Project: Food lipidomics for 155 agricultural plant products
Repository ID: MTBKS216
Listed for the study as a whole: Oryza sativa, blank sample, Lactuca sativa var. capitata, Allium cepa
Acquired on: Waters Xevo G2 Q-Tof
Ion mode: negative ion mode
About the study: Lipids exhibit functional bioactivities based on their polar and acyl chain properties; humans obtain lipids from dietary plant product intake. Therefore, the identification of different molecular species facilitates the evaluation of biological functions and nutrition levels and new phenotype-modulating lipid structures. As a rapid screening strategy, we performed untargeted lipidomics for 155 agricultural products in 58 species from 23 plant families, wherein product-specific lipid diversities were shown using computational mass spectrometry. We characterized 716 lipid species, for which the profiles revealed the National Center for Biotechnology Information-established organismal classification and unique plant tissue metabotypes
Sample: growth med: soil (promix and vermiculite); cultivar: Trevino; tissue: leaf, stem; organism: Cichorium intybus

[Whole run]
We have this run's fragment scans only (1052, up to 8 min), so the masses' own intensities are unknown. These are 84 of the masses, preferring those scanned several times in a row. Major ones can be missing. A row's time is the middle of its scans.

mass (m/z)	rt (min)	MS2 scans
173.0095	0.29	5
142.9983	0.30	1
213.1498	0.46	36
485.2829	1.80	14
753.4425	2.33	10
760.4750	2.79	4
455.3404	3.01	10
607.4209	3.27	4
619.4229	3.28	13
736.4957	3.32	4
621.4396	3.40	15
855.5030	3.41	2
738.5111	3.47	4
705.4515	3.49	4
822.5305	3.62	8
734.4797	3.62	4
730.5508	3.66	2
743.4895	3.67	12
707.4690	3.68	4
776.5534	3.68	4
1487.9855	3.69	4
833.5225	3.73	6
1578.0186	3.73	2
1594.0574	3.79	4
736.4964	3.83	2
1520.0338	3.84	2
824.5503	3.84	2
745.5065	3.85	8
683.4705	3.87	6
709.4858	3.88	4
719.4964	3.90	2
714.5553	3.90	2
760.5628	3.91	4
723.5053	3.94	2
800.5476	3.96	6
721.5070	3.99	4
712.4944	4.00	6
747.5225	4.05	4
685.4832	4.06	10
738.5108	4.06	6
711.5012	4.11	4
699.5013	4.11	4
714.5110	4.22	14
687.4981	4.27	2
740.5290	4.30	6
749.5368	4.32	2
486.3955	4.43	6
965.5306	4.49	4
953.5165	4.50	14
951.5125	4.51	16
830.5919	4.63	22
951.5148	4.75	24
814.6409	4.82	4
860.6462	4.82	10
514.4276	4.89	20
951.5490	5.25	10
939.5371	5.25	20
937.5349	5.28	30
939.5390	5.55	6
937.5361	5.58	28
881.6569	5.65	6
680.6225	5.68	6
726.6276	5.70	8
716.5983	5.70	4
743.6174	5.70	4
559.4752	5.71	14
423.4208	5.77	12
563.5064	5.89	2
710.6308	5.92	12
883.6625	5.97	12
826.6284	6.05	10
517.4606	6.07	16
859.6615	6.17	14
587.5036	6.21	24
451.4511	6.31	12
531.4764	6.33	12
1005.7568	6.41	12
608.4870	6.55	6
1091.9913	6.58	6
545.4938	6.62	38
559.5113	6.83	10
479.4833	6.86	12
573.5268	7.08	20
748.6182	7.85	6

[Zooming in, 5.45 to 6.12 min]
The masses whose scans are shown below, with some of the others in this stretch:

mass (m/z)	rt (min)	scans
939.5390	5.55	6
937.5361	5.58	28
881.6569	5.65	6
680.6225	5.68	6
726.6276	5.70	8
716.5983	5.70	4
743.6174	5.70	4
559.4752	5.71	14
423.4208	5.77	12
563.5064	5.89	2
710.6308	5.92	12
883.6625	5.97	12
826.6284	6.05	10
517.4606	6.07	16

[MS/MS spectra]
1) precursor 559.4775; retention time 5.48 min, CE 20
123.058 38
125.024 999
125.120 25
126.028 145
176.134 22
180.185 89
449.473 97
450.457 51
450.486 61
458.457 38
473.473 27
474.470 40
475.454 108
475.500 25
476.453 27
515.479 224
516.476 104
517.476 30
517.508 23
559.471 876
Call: Ion C36H63O4-, likely [M-H]- of C36H64O4; structure open. A better scan would help confirm this. Estimated probability 0.86.
Ranked candidates for C36H64O4 [M-H]-: CCCCCCCCCCCCCCCCCCCCCCCCCCCCCC(=O)c1c(O)cc(O)cc1O (in silico), p=15%; other, p=85%
Fragment ions: 559.471 precursor; 475.454 C32H59O2- (loss of C4H4O2); 125.024 C6H5O3-

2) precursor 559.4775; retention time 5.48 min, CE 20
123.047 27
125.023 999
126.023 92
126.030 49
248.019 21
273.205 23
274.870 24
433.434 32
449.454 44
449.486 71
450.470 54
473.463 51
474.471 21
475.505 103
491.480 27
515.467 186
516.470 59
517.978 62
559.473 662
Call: Ion formula probably C36H63O4-. A better scan would help confirm this. Some main peaks are unassigned, so the spectrum may be mixed.

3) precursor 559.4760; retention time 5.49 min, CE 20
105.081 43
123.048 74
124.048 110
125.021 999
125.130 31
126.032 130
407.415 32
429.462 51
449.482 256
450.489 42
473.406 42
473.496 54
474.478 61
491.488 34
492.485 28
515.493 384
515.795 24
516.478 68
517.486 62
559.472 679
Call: The ion is C36H63O4-. A better scan would help confirm this. Some main peaks are unassigned, so the spectrum may be mixed.

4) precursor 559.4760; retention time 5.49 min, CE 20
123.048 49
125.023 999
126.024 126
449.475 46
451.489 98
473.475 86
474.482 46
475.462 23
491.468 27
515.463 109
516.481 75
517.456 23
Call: Ion formula probably C36H63O4-. A better scan would help confirm this. Some main peaks are unassigned, so the spectrum may be mixed.

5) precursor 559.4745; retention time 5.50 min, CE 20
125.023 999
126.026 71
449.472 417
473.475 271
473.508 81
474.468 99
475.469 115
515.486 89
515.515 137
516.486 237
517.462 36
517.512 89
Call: Ion C36H63O4-, likely [M-H]- of C36H64O4; structure open. Estimated probability 0.89.
Ranked candidates for C36H64O4 [M-H]-: CCCCCCCCCCCCCCCCCCCCCCCCCCCCCC(=O)c1c(O)cc(O)cc1O (in silico), p=18%; other, p=82%
Fragment ions: 515.486 C35H63O2- (loss of CO2); 473.475 C33H61O- (loss of C3H2O3); 125.023 C6H5O3-

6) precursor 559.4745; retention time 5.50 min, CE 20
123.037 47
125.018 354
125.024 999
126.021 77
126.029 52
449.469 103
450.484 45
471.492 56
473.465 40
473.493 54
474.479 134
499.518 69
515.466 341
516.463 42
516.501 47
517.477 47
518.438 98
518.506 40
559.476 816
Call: Ion C36H63O4-, likely [M-H]- of C36H64O4; structure open. A better scan would help confirm this. Estimated probability 0.86.
Ranked candidates for C36H64O4 [M-H]-: CCCCCCCCCCCCCCCCCCCCCCCCCCCCCC(=O)c1c(O)cc(O)cc1O (in silico), p=15%; other, p=85%
Fragment ions: 559.476 precursor; 471.492 C34H63- (loss of C2O4); 125.024 C6H5O3-

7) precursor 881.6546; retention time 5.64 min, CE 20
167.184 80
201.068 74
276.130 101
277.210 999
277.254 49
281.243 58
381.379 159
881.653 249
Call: Ion formula probably C54H89O9-. A better scan would help confirm this. Some main peaks are unassigned, so the spectrum may be mixed.

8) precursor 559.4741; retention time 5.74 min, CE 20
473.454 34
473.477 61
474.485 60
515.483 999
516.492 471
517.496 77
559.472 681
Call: Ion C36H63O4-, likely [M-H]- of C36H64O4; structure open. Estimated probability 0.98. Likely class: Organooxygen compounds.
Fragment ions: 559.472 precursor; 515.483 C35H63O2- (loss of CO2); 473.477 C33H61O- (loss of C3H2O3)

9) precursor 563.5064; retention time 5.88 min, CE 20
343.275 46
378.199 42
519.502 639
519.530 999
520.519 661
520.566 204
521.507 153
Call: Ion formula probably C36H67O4-. A better scan would help confirm this. Some main peaks are unassigned, so the spectrum may be mixed.

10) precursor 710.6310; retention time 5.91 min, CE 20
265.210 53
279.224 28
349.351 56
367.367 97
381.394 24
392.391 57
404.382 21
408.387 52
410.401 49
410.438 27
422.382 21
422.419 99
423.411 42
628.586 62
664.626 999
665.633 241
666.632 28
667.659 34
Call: The ion is C43H84NO6-. Estimated probability 0.99. Likely class: Sphingolipids.
Fragment ions: 664.626 C42H82NO4- (loss of CH2O2); 628.586 C38H78NO5- (loss of C5H6O); 410.401 C26H52NO2-; 408.387 C26H50NO2-; 392.391 C26H50NO-; 349.351 C24H45O-

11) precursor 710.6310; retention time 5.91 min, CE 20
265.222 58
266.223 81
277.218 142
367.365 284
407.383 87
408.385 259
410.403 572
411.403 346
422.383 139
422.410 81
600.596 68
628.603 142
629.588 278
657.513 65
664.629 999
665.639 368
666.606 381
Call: The ion is C43H84NO6-. Estimated probability 1.00. Likely class: Sphingolipids.
Fragment ions: 666.606 C41H80NO5- (loss of C2H4O); 664.629 C42H82NO4- (loss of CH2O2); 629.588 C42H77O3-; 628.603 C42H78NO2-; 600.596 C37H78NO4-; 410.403 C26H52NO2-; 408.385 C26H50NO2-; 277.218 C18H29O2-

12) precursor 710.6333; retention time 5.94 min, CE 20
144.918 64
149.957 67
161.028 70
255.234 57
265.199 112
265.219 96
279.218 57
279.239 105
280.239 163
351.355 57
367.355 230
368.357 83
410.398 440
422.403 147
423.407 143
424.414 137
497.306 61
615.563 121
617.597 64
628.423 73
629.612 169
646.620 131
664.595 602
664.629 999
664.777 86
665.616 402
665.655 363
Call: The ion is C43H84NO6-. Estimated probability 0.99. Likely class: Sphingolipids.
Fragment ions: 665.616 C42H81O5- (loss of CH3NO); 664.629 C42H82NO4- (loss of CH2O2); 664.595 C41H78NO5- (loss of C2H6O); 646.620 C42H80NO3- (loss of CH2O2 + H2O); 629.612 C39H81O5- (loss of C4H3NO); 615.563 C37H75O6- (loss of C6H9N); 424.414 C27H54NO2-; 422.403 C27H52NO2-; 410.398 C26H52NO2-; 279.218 C14H31O5-; 265.219 C17H29O2-; 255.234 C16H31O2-

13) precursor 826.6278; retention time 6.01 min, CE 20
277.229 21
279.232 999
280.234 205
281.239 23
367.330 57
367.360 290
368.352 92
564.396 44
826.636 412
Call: Ion C47H89NO8P-, likely [M-H]- of C47H90NO8P; structure open. Estimated probability 0.99. Likely class: Glycerophospholipids.
Fragment ions: 826.636 precursor; 368.352 C23H46NO2-; 367.360 C24H47O2-; 279.232 C18H31O2-

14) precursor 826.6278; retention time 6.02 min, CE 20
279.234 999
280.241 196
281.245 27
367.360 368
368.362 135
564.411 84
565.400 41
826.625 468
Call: Ion C47H89NO8P-, likely [M-H]- of C47H90NO8P; structure open. Estimated probability 1.00. Likely class: Glycerophospholipids.
Fragment ions: 826.625 precursor; 367.360 C24H47O2-; 279.234 C18H31O2-

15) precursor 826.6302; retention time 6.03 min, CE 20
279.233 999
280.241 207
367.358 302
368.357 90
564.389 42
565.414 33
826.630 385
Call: The ion is C47H89NO8P-. Estimated probability 1.00. Likely class: Glycerophospholipids.
Fragment ions: 826.630 precursor; 367.358 C24H47O2-; 279.233 C18H31O2-

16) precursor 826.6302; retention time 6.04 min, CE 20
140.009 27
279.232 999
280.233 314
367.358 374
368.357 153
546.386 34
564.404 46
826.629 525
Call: The ion is C47H89NO8P-. Estimated probability 1.00. Likely class: Glycerophospholipids.
Fragment ions: 826.629 precursor; 564.404 C29H59NO7P-; 368.357 C23H46NO2-; 367.358 C24H47O2-; 279.232 C18H31O2-

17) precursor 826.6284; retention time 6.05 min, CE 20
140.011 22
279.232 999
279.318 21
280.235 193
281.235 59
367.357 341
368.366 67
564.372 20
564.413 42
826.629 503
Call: The ion is C47H89NO8P-. Estimated probability 1.00. Likely class: Glycerophospholipids.
Fragment ions: 826.629 precursor; 367.357 C24H47O2-; 279.232 C18H31O2-

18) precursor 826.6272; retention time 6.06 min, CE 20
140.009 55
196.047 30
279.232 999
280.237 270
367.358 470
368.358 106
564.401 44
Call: Ion C47H89NO8P-, likely [M-H]- of C47H90NO8P; structure open. Estimated probability 1.00. Likely class: Glycerophospholipids.
Fragment ions: 564.401 C29H59NO7P-; 367.358 C24H47O2-; 279.232 C18H31O2-

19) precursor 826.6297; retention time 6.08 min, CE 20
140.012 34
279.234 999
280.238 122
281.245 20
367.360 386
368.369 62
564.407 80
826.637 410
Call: Ion C47H89NO8P-, likely [M-H]- of C47H90NO8P; structure open. Estimated probability 1.00. Likely class: Glycerophospholipids.
Fragment ions: 826.637 precursor; 564.407 C29H59NO7P-; 367.360 C24H47O2-; 279.234 C18H31O2-

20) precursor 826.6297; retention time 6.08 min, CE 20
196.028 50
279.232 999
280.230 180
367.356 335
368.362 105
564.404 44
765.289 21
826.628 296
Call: Ion C47H89NO8P-, likely [M-H]- of C47H90NO8P; structure open. Estimated probability 1.00. Likely class: Glycerophospholipids.
Fragment ions: 826.628 precursor; 564.404 C29H59NO7P-; 367.356 C24H47O2-; 280.230 C17H30NO2-; 279.232 C18H31O2-

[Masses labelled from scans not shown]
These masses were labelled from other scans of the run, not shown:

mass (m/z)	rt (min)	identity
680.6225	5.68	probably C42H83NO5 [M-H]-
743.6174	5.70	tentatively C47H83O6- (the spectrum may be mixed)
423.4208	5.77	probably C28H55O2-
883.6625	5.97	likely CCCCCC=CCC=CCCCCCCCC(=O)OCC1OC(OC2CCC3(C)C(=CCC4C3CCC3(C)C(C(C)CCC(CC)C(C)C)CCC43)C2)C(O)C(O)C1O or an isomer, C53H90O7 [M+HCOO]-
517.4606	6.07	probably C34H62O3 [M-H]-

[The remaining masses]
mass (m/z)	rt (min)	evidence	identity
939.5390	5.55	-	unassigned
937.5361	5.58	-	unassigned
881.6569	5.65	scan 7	tentatively C54H89O9- (the spectrum may be mixed)
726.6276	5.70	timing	probably [M+HCOO]- of the molecule that gives 680.6225 (C42H83NO5)
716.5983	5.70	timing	probably [M+Cl]- of the molecule that gives 680.6225 (C42H83NO5)
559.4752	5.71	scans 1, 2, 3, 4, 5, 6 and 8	probably C36H64O4 [M-H]-
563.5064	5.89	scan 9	tentatively C36H67O4- (the spectrum may be mixed)
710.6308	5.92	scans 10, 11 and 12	C43H84NO6-
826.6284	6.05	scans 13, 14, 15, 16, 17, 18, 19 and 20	probably C47H90NO8P [M-H]-

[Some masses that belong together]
- At 5.68 min, 3 masses probably come from one molecule, C42H83NO5: 680.6225 [M-H]-, 726.6276 [M+HCOO]- and 716.5983 [M+Cl]-.